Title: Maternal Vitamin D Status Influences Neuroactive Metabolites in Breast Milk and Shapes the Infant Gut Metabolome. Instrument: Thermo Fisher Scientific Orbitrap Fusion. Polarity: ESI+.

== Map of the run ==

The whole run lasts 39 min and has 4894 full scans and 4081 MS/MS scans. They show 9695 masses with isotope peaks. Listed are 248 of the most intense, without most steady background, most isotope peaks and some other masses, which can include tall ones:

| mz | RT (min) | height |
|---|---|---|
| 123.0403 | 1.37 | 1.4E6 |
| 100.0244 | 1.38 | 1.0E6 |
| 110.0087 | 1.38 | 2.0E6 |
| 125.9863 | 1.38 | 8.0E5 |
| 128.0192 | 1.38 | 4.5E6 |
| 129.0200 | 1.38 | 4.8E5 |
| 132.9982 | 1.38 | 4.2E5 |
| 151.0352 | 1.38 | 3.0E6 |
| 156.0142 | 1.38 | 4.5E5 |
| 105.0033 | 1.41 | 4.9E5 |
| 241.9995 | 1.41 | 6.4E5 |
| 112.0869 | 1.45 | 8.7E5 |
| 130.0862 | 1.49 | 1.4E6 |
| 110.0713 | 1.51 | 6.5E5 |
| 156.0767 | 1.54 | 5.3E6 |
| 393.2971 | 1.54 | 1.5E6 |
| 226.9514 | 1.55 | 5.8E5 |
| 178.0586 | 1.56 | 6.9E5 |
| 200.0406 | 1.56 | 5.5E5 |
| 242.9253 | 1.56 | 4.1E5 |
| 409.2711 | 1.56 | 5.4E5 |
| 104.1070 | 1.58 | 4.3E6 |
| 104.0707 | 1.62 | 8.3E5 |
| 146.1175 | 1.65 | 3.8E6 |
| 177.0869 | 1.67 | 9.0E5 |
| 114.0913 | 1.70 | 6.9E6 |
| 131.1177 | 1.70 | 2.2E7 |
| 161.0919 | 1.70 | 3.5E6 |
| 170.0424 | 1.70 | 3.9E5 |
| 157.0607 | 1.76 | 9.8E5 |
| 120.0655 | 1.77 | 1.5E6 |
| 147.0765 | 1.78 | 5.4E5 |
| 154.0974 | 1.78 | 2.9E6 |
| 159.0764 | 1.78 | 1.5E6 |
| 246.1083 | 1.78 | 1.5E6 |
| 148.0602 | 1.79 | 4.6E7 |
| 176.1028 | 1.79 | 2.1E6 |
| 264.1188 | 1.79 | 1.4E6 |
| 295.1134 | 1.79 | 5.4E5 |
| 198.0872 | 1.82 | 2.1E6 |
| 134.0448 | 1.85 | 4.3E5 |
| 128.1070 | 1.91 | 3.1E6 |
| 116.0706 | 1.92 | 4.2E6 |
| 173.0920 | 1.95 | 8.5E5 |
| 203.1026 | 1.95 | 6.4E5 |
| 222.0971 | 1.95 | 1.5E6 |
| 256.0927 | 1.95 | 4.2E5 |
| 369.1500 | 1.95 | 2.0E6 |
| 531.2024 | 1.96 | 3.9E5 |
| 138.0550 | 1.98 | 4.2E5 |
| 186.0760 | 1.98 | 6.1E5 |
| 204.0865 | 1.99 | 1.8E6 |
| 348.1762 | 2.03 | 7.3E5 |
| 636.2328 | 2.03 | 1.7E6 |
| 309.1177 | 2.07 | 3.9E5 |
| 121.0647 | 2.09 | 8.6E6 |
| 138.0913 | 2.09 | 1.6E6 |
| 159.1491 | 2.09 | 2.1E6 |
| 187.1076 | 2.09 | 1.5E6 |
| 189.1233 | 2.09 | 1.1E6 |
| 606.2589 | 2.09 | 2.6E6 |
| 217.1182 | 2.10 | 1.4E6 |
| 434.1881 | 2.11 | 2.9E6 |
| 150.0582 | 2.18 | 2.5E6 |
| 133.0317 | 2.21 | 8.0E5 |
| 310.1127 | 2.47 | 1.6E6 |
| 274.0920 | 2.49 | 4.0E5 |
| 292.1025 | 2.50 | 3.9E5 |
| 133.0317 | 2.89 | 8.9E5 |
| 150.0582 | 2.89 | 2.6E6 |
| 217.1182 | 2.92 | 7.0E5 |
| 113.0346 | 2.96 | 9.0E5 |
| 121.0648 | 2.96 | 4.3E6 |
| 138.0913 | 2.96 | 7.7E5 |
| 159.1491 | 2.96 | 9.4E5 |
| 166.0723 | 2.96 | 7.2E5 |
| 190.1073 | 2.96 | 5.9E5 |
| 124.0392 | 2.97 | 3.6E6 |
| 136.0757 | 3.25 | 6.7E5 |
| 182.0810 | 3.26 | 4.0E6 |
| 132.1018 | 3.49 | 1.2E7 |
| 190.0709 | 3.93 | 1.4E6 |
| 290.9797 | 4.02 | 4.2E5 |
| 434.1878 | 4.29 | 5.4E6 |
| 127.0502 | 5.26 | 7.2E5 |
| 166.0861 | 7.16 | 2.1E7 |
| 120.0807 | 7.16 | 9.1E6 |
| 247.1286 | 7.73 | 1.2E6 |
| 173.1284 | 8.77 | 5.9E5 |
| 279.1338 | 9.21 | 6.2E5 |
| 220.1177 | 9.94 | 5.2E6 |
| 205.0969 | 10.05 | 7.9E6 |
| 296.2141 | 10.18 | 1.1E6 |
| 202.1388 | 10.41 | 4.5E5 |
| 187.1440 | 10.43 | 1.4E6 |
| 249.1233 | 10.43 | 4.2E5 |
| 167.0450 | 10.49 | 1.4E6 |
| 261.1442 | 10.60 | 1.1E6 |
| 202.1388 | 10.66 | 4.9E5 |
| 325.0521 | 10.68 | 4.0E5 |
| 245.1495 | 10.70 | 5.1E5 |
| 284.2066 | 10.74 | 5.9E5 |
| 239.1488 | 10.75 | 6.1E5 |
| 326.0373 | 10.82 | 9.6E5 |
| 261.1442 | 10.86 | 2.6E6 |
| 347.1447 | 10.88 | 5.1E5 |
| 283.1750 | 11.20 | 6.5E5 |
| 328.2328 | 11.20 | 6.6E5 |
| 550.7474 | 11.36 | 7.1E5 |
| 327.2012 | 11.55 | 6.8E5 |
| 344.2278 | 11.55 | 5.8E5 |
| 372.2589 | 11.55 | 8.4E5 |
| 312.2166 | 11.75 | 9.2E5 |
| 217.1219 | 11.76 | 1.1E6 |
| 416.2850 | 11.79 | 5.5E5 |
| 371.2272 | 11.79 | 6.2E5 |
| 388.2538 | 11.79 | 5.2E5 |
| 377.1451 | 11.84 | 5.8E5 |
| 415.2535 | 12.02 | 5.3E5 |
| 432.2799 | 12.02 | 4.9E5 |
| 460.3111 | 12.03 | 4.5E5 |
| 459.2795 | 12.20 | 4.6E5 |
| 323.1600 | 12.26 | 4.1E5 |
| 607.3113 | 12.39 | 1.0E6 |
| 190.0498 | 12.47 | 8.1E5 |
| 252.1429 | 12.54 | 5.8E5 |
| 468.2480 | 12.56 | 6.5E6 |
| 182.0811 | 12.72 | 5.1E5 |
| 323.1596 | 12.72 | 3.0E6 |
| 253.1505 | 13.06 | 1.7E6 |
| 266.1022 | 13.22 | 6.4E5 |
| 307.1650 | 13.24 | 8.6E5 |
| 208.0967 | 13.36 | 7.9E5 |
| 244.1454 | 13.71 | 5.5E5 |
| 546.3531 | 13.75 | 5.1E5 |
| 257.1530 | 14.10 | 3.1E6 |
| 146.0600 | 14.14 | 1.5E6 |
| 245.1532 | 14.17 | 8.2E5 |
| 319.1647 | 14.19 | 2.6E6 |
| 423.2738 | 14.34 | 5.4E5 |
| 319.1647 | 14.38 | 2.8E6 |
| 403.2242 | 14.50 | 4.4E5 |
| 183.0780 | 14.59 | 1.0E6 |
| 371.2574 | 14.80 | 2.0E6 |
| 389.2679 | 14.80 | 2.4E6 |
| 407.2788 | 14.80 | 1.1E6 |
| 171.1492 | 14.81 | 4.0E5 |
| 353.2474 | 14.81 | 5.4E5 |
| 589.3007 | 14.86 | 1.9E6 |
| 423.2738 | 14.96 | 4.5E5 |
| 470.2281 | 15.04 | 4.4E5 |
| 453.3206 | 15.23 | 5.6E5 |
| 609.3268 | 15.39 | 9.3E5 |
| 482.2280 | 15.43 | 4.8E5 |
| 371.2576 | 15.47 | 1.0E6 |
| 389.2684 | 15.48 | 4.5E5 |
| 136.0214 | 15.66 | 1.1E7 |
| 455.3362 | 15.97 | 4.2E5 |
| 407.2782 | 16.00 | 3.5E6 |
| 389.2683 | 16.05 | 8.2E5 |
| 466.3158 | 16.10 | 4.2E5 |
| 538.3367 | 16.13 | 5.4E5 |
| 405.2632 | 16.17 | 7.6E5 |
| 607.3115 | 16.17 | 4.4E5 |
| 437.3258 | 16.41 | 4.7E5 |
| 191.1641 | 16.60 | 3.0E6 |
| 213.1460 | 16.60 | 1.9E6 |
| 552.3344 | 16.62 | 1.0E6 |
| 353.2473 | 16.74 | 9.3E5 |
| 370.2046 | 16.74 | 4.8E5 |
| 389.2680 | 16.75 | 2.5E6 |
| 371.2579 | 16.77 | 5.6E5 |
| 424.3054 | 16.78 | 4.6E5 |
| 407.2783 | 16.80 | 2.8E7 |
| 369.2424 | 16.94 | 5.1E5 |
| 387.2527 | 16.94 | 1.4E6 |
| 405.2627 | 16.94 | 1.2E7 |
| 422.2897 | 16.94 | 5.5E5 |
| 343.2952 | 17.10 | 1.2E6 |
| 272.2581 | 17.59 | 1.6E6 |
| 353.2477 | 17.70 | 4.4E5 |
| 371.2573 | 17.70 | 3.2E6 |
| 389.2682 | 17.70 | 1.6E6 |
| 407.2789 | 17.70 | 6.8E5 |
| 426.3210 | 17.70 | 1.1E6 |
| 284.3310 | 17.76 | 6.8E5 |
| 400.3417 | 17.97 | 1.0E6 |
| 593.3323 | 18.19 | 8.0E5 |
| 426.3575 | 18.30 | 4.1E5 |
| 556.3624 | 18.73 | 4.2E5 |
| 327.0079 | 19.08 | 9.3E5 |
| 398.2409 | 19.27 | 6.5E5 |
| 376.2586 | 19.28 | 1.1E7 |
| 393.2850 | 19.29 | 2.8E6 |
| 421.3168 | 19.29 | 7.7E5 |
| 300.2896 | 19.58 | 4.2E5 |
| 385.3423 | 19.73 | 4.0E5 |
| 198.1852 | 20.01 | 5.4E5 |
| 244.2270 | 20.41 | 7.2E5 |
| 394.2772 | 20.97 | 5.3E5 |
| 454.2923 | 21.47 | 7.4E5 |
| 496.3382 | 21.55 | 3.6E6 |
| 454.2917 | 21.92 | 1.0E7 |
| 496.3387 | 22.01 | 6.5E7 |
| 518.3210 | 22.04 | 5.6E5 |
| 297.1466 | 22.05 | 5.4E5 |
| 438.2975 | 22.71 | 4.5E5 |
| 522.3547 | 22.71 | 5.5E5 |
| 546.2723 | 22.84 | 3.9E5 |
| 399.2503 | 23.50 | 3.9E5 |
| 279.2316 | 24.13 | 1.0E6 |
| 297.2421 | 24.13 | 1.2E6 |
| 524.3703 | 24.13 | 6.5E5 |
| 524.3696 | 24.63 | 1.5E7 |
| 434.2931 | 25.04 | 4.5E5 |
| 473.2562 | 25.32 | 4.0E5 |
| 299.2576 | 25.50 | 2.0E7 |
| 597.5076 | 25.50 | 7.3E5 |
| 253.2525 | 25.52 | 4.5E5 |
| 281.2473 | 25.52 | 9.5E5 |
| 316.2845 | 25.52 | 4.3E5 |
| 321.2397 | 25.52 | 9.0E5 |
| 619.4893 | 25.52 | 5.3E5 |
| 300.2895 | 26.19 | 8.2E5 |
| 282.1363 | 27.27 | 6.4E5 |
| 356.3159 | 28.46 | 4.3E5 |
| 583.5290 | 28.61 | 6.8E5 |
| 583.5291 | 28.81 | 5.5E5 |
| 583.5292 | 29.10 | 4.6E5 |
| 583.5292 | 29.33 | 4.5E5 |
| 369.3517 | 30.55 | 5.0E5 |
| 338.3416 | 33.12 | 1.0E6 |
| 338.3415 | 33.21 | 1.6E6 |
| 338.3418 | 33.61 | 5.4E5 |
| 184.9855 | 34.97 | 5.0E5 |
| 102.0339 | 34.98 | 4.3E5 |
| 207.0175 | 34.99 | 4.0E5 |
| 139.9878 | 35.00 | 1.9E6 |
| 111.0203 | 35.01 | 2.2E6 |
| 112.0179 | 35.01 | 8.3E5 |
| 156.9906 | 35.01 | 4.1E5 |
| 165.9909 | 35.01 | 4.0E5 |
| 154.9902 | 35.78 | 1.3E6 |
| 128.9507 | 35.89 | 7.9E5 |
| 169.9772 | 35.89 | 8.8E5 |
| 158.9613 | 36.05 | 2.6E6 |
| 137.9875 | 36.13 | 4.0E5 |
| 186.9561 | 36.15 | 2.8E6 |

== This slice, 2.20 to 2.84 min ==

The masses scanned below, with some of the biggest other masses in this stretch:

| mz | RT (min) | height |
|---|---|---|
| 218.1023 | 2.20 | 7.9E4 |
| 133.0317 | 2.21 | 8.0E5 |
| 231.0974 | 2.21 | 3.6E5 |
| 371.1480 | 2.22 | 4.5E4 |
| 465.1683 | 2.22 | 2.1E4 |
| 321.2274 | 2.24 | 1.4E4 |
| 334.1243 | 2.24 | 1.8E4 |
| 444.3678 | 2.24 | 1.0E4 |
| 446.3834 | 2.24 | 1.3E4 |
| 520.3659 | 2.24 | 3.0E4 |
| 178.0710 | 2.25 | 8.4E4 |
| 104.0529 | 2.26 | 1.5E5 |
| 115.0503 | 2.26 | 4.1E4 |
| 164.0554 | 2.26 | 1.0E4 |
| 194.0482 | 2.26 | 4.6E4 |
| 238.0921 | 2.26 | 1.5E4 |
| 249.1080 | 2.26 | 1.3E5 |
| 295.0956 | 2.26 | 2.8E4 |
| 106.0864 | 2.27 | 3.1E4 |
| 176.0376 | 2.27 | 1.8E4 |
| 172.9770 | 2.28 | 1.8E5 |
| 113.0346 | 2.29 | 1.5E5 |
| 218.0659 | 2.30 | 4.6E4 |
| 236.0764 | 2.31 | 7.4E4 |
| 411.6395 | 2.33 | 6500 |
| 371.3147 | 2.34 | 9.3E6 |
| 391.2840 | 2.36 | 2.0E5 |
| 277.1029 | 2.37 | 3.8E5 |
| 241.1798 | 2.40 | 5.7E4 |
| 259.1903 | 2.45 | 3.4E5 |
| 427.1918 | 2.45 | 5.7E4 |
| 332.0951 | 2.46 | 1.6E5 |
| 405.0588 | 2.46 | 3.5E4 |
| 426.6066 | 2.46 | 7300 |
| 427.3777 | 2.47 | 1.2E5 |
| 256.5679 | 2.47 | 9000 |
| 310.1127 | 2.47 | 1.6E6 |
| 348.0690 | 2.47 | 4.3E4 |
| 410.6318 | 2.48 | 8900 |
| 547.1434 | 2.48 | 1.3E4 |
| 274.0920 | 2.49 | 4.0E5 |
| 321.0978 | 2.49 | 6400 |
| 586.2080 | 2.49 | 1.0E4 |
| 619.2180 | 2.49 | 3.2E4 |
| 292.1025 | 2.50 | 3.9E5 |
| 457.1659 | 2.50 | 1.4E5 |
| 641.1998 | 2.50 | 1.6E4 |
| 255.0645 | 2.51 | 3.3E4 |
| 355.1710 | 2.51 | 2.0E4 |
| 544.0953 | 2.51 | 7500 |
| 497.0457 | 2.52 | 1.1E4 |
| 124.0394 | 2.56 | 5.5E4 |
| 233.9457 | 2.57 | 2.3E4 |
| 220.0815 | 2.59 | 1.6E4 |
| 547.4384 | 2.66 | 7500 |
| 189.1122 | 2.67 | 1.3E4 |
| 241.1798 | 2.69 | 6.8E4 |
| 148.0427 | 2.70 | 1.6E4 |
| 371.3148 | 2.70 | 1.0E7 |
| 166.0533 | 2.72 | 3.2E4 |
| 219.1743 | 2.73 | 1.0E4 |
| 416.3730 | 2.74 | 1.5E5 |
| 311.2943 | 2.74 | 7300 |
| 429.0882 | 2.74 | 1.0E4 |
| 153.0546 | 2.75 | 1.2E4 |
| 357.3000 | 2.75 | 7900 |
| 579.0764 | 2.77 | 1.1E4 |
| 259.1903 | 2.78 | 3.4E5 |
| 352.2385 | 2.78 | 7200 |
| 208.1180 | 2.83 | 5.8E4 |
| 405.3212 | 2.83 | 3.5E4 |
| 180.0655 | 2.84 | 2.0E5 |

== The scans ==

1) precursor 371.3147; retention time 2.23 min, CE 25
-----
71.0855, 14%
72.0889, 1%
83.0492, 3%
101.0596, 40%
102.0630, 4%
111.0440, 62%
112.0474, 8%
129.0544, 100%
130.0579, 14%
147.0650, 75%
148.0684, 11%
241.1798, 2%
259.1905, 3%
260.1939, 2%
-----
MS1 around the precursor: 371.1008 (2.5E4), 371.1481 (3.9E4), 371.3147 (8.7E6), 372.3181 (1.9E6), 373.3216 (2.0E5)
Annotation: Fragment formulas: 259.1905 C14H27O4+, 147.0650 C6H11O4+, 129.0544 C6H9O3+, 111.0440 C6H7O2+, 101.0596 C5H9O2+, 71.0855 C5H11+. Di(2-ethylhexyl) adipate, C22H42O4, [M+H]+, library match (level 2). SMILES CCCCC(CC)COC(=O)CCCCC(=O)OCC(CC)CCCC. Belongs to Lipids and lipid-like molecules / Fatty Acyls.

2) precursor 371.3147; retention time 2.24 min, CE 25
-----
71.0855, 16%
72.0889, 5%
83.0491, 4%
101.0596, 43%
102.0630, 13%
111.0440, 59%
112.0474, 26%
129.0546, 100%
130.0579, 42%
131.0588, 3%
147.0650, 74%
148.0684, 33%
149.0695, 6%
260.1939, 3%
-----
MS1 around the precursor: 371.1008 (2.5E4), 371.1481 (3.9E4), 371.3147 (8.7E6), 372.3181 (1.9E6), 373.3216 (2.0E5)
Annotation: Assigned product ions: 147.0650 C6H11O4+, 129.0546 C6H9O3+, 111.0440 C6H7O2+, 101.0596 C5H9O2+, 83.0491 C5H7O+, 71.0855 C5H11+. Tentative: Di(2-ethylhexyl) adipate (C22H42O4, [M+H]+), CCCCC(CC)COC(=O)CCCCC(=O)OCC(CC)CCCC, or a close isomer.

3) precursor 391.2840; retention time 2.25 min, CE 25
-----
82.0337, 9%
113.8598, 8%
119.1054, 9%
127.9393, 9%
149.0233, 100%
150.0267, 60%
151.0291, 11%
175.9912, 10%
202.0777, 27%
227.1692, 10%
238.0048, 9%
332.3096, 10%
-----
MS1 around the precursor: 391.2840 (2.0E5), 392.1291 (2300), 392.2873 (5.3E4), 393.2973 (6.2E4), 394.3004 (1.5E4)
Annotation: Ion formula probably C24H39O4+.

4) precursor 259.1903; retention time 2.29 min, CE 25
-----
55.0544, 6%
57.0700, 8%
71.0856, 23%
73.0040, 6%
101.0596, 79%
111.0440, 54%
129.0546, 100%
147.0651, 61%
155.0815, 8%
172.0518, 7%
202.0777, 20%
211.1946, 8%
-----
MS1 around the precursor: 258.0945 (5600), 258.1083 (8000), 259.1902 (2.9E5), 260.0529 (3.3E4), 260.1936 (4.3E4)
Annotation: Peaks explained: 147.0651 C6H11O4+, 129.0546 C6H9O3+, 101.0596 C5H9O2+. [M+H]+ of C14H26O4; probably Mono(2-ethylhexyl) adipate, CCCCC(CC)COC(=O)CCCCC(=O)O or a near isomer. Estimated probability 0.82. Likely class: Fatty Acyls.
Ranked candidates for C14H26O4 [M+H]+:
Mono(2-ethylhexyl) adipate, CCCCC(CC)COC(=O)CCCCC(=O)O (0.20)
Diisobutyl adipate, CC(C)COC(=O)CCCCC(=O)OCC(C)C (0.04)
other (0.76)

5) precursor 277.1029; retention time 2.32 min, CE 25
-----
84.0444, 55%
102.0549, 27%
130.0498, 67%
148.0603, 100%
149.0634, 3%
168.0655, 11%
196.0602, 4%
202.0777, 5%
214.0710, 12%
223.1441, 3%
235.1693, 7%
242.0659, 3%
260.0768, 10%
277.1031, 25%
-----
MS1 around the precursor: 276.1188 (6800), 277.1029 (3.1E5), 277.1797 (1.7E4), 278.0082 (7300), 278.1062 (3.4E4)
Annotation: Assigned product ions: 148.0603 C5H10NO4+, 130.0498 C5H8NO3+. [M+H]+, C10H16N2O7, NC(CCC(=O)NC(CCC(=O)O)C(=O)O)C(=O)O, .gamma.-Glutamyl-L-glutamic Acid [level 2]. Compound class: Carboxylic acids and derivatives.

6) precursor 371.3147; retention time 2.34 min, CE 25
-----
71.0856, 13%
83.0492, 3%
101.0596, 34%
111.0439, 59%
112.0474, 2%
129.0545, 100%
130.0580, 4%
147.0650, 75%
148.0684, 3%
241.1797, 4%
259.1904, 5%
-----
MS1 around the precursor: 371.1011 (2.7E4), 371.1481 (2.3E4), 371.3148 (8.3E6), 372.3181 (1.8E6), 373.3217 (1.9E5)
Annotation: Assigned product ions: 259.1904 C14H27O4+, 147.0650 C6H11O4+, 129.0545 C6H9O3+, 111.0439 C6H7O2+, 101.0596 C5H9O2+, 71.0856 C5H11+. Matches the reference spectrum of Di(2-ethylhexyl) adipate. Formula C22H42O4, ion [M+H]+, structure CCCCC(CC)COC(=O)CCCCC(=O)OCC(CC)CCCC. Belongs to Lipids and lipid-like molecules > Fatty Acyls.

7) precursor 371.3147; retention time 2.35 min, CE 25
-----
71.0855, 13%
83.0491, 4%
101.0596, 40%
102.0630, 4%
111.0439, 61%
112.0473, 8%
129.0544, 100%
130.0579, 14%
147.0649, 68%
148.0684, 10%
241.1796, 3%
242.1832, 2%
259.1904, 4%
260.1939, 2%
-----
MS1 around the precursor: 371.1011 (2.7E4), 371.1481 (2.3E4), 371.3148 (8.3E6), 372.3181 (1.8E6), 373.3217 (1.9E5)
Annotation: Peaks explained: 147.0649 C6H11O4+, 129.0544 C6H9O3+, 111.0439 C6H7O2+. Level 2: Di(2-ethylhexyl) adipate | C22H42O4 | [M+H]+ | CCCCC(CC)COC(=O)CCCCC(=O)OCC(CC)CCCC. (Fatty Acyls)

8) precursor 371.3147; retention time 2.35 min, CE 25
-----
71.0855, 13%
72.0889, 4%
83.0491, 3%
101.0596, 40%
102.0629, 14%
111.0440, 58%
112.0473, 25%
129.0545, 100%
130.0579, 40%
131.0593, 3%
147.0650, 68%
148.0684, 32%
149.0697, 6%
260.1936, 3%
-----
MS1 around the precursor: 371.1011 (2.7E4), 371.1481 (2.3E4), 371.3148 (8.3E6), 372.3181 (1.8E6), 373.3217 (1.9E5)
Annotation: Assigned ions: 147.0650 C6H11O4+, 129.0545 C6H9O3+, 111.0440 C6H7O2+. [M+H]+ of C22H42O4. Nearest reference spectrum Di(2-ethylhexyl) adipate, O(CC(CC)CCCC)C(=O)CCCCC(=O)OCC(CC)CCCC; the fit is partial, so an isomer is as likely.

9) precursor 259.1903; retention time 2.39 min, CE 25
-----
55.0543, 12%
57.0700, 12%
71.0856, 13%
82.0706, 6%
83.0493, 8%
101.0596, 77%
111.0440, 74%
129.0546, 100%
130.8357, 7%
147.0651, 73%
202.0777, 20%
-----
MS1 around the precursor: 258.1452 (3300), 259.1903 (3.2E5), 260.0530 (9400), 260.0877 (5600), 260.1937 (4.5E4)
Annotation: Peaks explained: 129.0546 C6H9O3+, 111.0440 C6H7O2+, 101.0596 C5H9O2+. [M+H]+ of C14H26O4; probably Mono(2-ethylhexyl) adipate, CCCCC(CC)COC(=O)CCCCC(=O)O or a near isomer. Estimated probability 0.83.
Ranked candidates for C14H26O4 [M+H]+:
Mono(2-ethylhexyl) adipate, CCCCC(CC)COC(=O)CCCCC(=O)O (0.20)
Diisobutyl adipate, CC(C)COC(=O)CCCCC(=O)OCC(C)C (0.04)
other (0.76)

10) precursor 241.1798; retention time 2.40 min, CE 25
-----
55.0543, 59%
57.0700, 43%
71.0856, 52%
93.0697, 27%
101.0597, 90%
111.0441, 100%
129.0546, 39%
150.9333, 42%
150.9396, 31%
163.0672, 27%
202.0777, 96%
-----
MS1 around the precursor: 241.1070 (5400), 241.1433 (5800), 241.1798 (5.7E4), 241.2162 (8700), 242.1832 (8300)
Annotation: Fragment formulas: 129.0546 C6H9O3+, 111.0441 C6H7O2+, 101.0597 C5H9O2+, 71.0856 C5H11+, 57.0700 C4H9+, 55.0543 C4H7+. The ion is C14H25O3+. Estimated probability 0.99.

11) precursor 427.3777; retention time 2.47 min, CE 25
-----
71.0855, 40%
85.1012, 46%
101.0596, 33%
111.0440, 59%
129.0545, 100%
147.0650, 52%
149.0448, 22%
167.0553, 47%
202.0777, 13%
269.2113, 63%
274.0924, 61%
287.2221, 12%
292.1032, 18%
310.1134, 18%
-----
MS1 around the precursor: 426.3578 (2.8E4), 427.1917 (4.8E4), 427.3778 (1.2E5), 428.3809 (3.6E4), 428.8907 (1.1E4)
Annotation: Assigned product ions: 269.2113 C16H29O3+, 129.0545 C6H9O3+. Ion C26H51O4+, likely [M+H]+ of C26H50O4; structure open. Estimated probability 0.97. Likely class: Fatty Acyls.
Ranked candidates for C26H50O4 [M+H]+:
bis(8-methylnonyl) hexanedioate, CC(C)CCCCCCCOC(=O)CCCCC(=O)OCCCCCCCC(C)C (0.20)
didecyl hexanedioate, CCCCCCCCCCOC(=O)CCCCC(=O)OCCCCCCCCCC (0.05)
CC(C)CCCC(C)CCOC(=O)CCCCC(=O)OCCC(C)CCCC(C)C (in silico) (0.04)
bis(5-methyl-2-propan-2-ylhexyl) hexanedioate, CC(C)CCC(COC(=O)CCCCC(=O)OCC(CCC(C)C)C(C)C)C(C)C (0.04)
bis(2-ethyloctyl) hexanedioate, CCCCCCC(CC)COC(=O)CCCCC(=O)OCC(CC)CCCCCC (0.04)
other (0.63)

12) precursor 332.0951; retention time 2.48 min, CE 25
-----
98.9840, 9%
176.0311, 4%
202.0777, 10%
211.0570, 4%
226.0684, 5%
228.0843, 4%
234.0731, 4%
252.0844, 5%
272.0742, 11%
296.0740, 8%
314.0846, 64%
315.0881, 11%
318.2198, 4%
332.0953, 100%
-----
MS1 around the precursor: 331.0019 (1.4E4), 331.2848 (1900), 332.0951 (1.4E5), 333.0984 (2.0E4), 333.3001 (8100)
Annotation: Losses: H2O (water) to 314.0846. C11H19NO9, [M+Na]+: N-acetylneuraminate or an isomer (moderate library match). CC(O)=NC1C(O)CC(O)(C(=O)O)OC1C(O)C(O)CO

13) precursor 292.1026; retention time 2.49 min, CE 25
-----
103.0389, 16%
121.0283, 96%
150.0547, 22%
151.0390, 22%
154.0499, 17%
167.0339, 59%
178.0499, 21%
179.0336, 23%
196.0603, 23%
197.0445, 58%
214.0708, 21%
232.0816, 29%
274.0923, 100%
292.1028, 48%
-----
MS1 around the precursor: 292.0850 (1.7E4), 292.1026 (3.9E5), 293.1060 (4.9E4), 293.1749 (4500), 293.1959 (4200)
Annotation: Fragment formulas: 274.0923 C11H16NO7+, 167.0339 C8H7O4+, 121.0283 C7H5O2+. The ion is C11H18NO8+. Estimated probability 1.00. Likely class: Organooxygen compounds.

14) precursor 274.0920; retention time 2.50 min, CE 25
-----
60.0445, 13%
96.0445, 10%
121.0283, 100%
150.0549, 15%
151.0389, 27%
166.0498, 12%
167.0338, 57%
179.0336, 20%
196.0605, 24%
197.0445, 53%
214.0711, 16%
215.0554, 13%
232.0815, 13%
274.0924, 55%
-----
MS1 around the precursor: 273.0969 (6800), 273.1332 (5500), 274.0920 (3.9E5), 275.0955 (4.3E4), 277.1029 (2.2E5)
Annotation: Comes out with scan 13, whose fragments include this mass, so it may be a piece broken off in the ion source. Without that clue: Fragment formulas: 167.0338 C8H7O4+, 121.0283 C7H5O2+. The ion is C11H16NO7+. Estimated probability 1.00.

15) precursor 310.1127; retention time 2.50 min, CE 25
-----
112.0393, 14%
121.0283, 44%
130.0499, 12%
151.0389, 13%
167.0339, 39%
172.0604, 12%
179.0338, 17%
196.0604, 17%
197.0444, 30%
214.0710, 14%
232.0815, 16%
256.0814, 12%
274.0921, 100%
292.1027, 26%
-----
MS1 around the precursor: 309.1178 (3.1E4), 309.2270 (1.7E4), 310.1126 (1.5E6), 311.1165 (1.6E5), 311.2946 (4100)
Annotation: Comes out with scan 12, and the two masses fit one molecule, C11H19NO9, as [M+Na]+ there and [M+H]+ here. That would make the ion C11H20NO9+.

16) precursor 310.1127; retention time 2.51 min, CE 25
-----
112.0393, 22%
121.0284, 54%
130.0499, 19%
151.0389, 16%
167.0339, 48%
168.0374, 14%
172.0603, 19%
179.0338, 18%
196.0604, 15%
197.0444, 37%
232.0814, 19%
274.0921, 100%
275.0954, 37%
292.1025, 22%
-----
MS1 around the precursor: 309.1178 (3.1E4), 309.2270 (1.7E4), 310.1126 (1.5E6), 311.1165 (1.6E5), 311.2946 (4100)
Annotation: Comes out with scan 12, and the two masses fit one molecule, C11H19NO9, as [M+Na]+ there and [M+H]+ here. So this ion is probably C11H20NO9+.

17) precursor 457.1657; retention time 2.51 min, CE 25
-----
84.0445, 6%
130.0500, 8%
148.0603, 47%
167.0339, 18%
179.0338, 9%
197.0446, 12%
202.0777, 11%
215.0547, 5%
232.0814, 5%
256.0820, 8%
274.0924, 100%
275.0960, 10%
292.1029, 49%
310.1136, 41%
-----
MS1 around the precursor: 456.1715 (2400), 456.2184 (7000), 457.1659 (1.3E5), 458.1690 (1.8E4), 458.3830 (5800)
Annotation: Small ions: 148.0603 C5H10NO4+, 130.0500 C5H8NO3+, 84.0445 C4H6NO+.

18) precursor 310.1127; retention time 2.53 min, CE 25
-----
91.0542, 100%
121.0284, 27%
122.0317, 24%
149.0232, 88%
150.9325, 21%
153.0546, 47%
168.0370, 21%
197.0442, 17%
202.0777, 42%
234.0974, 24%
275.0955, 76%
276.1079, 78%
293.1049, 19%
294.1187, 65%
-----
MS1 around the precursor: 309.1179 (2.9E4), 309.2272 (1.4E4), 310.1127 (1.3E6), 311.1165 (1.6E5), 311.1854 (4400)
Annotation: Elutes with scan 12, and together they fit one molecule, C11H19NO9, as [M+Na]+ there and [M+H]+ here. So this ion is probably C11H20NO9+.

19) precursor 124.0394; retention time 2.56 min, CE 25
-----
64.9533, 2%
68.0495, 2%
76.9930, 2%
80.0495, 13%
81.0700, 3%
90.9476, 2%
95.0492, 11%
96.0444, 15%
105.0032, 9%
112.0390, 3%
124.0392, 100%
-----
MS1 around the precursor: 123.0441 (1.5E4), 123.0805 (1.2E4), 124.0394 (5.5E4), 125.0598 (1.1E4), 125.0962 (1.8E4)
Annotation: Precursor loses CO to 96.0444, CO2 to 80.0495. Peaks explained: 96.0444 C5H6NO+, 80.0495 C5H6N+, 68.0495 C4H6N+. [M+H]+ of C6H5NO2; best candidate, uncertain: nicotinic acid, O=C(O)c1cccnc1. Estimated probability 0.55.
Ranked candidates for C6H5NO2 [M+H]+:
nicotinic acid, O=C(O)c1cccnc1 (0.55)
Isonicotinic acid, O=C(O)c1ccncc1 (0.07)
other (0.38)

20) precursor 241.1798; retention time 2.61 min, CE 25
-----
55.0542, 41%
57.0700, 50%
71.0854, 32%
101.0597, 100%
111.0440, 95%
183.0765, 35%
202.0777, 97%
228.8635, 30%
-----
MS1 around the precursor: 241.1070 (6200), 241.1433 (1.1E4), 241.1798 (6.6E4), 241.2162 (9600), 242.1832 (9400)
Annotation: Assigned product ions: 111.0440 C6H7O2+, 101.0597 C5H9O2+, 57.0700 C4H9+. The ion is C14H25O3+. Estimated probability 0.99.

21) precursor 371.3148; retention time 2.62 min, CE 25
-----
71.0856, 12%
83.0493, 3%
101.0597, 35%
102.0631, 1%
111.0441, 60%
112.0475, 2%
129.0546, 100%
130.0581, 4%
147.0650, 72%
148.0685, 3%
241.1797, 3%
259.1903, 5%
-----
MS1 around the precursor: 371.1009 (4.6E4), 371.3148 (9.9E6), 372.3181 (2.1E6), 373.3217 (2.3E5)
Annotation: Fragment formulas: 147.0650 C6H11O4+, 129.0546 C6H9O3+, 111.0441 C6H7O2+, 101.0597 C5H9O2+. Di(2-ethylhexyl) adipate, C22H42O4, [M+H]+, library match (level 2). SMILES CCCCC(CC)COC(=O)CCCCC(=O)OCC(CC)CCCC. Class: Lipids and lipid-like molecules > Fatty Acyls.

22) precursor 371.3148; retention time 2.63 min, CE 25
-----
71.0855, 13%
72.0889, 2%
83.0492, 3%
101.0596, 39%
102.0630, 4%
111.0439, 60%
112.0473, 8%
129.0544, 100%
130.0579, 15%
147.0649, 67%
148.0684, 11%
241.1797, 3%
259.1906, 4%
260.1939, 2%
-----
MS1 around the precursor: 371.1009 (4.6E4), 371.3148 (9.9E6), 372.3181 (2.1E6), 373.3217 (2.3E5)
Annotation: Assigned product ions: 147.0649 C6H11O4+, 129.0544 C6H9O3+, 111.0439 C6H7O2+. Di(2-ethylhexyl) adipate, C22H42O4, [M+H]+, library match (level 2). SMILES CCCCC(CC)COC(=O)CCCCC(=O)OCC(CC)CCCC. Class: Lipids and lipid-like molecules / Fatty Acyls.

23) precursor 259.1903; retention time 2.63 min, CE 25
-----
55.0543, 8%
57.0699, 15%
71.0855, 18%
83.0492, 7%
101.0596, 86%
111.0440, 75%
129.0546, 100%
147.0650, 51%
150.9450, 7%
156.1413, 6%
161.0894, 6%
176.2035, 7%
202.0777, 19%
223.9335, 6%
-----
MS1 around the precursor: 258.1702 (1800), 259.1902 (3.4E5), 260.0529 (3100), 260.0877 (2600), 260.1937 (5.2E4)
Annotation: [M+H]+ of C14H26O4; probably Mono(2-ethylhexyl) adipate, CCCCC(CC)COC(=O)CCCCC(=O)O or a near isomer. Estimated probability 0.81.
Ranked candidates for C14H26O4 [M+H]+:
Mono(2-ethylhexyl) adipate, CCCCC(CC)COC(=O)CCCCC(=O)O (0.20)
Diisobutyl adipate, CC(C)COC(=O)CCCCC(=O)OCC(C)C (0.04)
other (0.76)

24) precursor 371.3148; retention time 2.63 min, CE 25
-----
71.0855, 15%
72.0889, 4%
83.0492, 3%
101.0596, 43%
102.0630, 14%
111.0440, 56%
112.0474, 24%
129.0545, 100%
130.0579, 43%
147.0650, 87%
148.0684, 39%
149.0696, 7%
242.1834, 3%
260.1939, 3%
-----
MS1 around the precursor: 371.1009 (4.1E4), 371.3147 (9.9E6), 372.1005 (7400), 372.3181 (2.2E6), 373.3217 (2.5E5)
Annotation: Assigned ions: 147.0650 C6H11O4+, 129.0545 C6H9O3+, 111.0440 C6H7O2+, 101.0596 C5H9O2+, 71.0855 C5H11+. [M+H]+ of C22H42O4; best candidate, uncertain: Di(2-ethylhexyl) adipate, CCCCC(CC)COC(=O)CCCCC(=O)OCC(CC)CCCC. Estimated probability 0.69.
Ranked candidates for C22H42O4 [M+H]+:
Di(2-ethylhexyl) adipate, CCCCC(CC)COC(=O)CCCCC(=O)OCC(CC)CCCC (0.69)
other (0.31)

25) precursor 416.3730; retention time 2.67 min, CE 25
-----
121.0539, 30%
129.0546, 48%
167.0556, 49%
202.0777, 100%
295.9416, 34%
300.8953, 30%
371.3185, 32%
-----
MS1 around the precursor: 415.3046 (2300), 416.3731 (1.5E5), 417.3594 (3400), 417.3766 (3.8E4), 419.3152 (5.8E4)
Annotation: Ion C24H50NO4+, likely [M+NH4]+ of C24H46O4; structure open.

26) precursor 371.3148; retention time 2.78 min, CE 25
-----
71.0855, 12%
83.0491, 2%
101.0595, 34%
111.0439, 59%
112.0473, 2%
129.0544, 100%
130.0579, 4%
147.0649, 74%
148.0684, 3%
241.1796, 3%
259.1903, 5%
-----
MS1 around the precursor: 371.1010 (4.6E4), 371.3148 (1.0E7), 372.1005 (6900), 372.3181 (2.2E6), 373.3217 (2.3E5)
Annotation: Assigned product ions: 147.0649 C6H11O4+, 129.0544 C6H9O3+, 111.0439 C6H7O2+. Level 2: Di(2-ethylhexyl) adipate | C22H42O4 | [M+H]+ | CCCCC(CC)COC(=O)CCCCC(=O)OCC(CC)CCCC. Belongs to Lipids and lipid-like molecules > Fatty Acyls.

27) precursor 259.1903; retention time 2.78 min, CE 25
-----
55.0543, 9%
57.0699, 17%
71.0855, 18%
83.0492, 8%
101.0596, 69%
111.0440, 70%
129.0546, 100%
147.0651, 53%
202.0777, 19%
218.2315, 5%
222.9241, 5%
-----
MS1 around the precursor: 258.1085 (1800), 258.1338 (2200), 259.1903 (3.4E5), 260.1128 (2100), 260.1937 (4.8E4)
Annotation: Assigned product ions: 129.0546 C6H9O3+, 111.0440 C6H7O2+. [M+H]+ of C14H26O4; probably Mono(2-ethylhexyl) adipate, CCCCC(CC)COC(=O)CCCCC(=O)O or a near isomer. Estimated probability 0.83.
Ranked candidates for C14H26O4 [M+H]+:
Mono(2-ethylhexyl) adipate, CCCCC(CC)COC(=O)CCCCC(=O)O (0.20)
Diisobutyl adipate, CC(C)COC(=O)CCCCC(=O)OCC(C)C (0.04)
other (0.76)

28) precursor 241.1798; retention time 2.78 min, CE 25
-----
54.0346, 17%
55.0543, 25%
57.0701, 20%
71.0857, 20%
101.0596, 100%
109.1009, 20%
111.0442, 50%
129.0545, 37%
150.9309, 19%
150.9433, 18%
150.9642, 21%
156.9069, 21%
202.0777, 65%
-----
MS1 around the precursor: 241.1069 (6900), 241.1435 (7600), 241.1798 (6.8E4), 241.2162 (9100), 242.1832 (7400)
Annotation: Assigned ions: 111.0442 C6H7O2+, 101.0596 C5H9O2+. The ion is C14H25O3+. Estimated probability 0.99.

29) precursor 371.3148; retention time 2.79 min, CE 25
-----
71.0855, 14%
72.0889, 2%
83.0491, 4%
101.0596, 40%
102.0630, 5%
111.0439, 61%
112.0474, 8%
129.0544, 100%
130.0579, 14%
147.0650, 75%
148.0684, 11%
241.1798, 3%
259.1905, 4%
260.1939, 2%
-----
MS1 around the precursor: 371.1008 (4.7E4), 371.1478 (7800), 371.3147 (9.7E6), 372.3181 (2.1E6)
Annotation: Assigned ions: 259.1905 C14H27O4+, 147.0650 C6H11O4+, 129.0544 C6H9O3+, 111.0439 C6H7O2+, 101.0596 C5H9O2+, 71.0855 C5H11+. Di(2-ethylhexyl) adipate, C22H42O4, [M+H]+, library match (level 2). SMILES C(CCCC(=O)OCC(CC)CCCC)C(=O)OCC(CC)CCCC

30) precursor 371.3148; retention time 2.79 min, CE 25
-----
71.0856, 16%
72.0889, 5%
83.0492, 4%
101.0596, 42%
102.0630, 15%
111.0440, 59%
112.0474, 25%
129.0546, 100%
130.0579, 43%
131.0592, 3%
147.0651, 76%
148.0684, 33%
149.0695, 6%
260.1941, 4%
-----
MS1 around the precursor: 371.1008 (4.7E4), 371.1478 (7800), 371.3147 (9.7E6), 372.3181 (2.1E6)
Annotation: Fragments: 147.0651 C6H11O4+, 129.0546 C6H9O3+, 111.0440 C6H7O2+, 101.0596 C5H9O2+. Level 3: C22H42O4 | [M+H]+ | Di(2-ethylhexyl) adipate or isomer | CCCCC(CC)COC(=O)CCCCC(=O)OCC(CC)CCCC

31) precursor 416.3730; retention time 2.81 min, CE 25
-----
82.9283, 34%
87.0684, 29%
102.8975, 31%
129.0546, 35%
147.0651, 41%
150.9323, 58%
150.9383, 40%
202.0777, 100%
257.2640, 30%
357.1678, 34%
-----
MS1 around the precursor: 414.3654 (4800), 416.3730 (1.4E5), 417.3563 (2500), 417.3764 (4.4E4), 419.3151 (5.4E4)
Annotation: Ion formula probably C24H50NO4+. This scan alone may not settle the call. Much of the strong signal is not assigned to this ion.

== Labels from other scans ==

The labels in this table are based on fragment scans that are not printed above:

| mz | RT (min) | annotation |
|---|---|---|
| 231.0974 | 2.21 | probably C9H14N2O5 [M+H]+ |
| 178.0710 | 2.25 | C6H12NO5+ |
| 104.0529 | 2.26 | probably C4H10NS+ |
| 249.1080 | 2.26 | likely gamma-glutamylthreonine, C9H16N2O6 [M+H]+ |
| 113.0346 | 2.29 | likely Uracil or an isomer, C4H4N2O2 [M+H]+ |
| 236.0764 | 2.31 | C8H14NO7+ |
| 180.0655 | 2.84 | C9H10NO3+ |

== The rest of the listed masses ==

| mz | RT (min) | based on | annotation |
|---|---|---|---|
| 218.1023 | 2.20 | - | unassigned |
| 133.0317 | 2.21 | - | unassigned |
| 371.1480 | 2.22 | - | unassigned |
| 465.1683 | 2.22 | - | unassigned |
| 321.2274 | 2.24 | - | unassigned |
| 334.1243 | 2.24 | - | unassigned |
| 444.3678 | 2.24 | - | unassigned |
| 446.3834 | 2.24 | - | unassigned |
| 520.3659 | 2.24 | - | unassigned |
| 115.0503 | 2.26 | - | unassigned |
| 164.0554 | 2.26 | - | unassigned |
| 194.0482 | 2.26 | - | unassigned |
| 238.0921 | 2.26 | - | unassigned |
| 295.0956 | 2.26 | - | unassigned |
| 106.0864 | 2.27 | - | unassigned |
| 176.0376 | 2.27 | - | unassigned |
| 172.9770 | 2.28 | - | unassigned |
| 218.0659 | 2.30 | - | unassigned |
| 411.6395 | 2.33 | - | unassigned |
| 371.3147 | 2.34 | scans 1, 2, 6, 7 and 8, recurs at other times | putatively Di(2-ethylhexyl) adipate, C22H42O4 [M+H]+, usually a lab contaminant (perhaps background, or a peak's tail) |
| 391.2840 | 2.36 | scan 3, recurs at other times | tentatively C24H39O4+ (perhaps background, or a peak's tail) |
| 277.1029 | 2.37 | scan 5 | putatively .gamma.-Glutamyl-L-glutamic Acid, C10H16N2O7 [M+H]+ |
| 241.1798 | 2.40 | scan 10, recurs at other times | C14H25O3+ (perhaps background, or a peak's tail) |
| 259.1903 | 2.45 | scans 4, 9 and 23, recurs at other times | likely Mono(2-ethylhexyl) adipate or an isomer, C14H26O4 [M+H]+, usually a lab contaminant (perhaps background, or a peak's tail) |
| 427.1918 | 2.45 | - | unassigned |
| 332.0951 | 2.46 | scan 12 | tentatively N-acetylneuraminate or an isomer, C11H19NO9 [M+Na]+ |
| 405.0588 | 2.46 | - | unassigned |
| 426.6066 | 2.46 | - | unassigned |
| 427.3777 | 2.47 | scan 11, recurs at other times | probably C26H50O4 [M+H]+ (perhaps background, or a peak's tail) |
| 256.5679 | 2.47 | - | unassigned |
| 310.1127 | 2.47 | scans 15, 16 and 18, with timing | probably [M+H]+ of the molecule that gives 332.0951 (tentatively N-acetylneuraminate or an isomer) |
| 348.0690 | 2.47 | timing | probably [M+K]+ of the molecule that gives 332.0951 (tentatively N-acetylneuraminate or an isomer) |
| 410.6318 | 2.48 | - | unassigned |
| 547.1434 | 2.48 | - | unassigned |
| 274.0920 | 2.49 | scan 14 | C11H16NO7+ |
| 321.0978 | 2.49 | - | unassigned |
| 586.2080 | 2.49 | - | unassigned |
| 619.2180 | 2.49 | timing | probably [2M+H]+ of the molecule that gives 332.0951 (tentatively N-acetylneuraminate or an isomer) |
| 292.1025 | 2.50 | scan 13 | C11H18NO8+ |
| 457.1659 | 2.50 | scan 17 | unassigned |
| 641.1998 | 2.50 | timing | probably [2M+Na]+ of the molecule that gives 332.0951 (tentatively N-acetylneuraminate or an isomer) |
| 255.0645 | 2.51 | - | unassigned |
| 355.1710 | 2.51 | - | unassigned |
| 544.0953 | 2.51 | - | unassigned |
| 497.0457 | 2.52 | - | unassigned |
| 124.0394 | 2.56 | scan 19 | tentatively nicotinic acid, C6H5NO2 [M+H]+ |
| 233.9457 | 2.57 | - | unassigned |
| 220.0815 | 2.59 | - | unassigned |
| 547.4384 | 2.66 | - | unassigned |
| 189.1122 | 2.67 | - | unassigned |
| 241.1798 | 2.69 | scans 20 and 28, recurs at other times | C14H25O3+ (perhaps background, or a peak's tail) |
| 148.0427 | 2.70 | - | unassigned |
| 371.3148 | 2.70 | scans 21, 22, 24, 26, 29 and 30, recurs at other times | putatively Di(2-ethylhexyl) adipate, C22H42O4 [M+H]+, usually a lab contaminant (perhaps background, or a peak's tail) |
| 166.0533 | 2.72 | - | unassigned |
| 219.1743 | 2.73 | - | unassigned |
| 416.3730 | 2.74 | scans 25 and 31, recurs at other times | probably C24H46O4 [M+NH4]+ (perhaps background, or a peak's tail) |
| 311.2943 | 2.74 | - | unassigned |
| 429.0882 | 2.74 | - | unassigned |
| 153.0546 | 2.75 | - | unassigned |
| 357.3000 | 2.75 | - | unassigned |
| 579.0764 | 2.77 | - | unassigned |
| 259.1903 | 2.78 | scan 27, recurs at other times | likely Mono(2-ethylhexyl) adipate or an isomer, C14H26O4 [M+H]+, usually a lab contaminant (perhaps background, or a peak's tail) |
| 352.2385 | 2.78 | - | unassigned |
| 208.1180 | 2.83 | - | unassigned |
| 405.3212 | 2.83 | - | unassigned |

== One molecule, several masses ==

- At 2.46 min, 5 masses probably come from one molecule, tentatively N-acetylneuraminate or an isomer (C11H19NO9): 332.0951 [M+Na]+, 310.1127 [M+H]+, 348.0690 [M+K]+, 619.2180 [2M+H]+ and 641.1998 [2M+Na]+.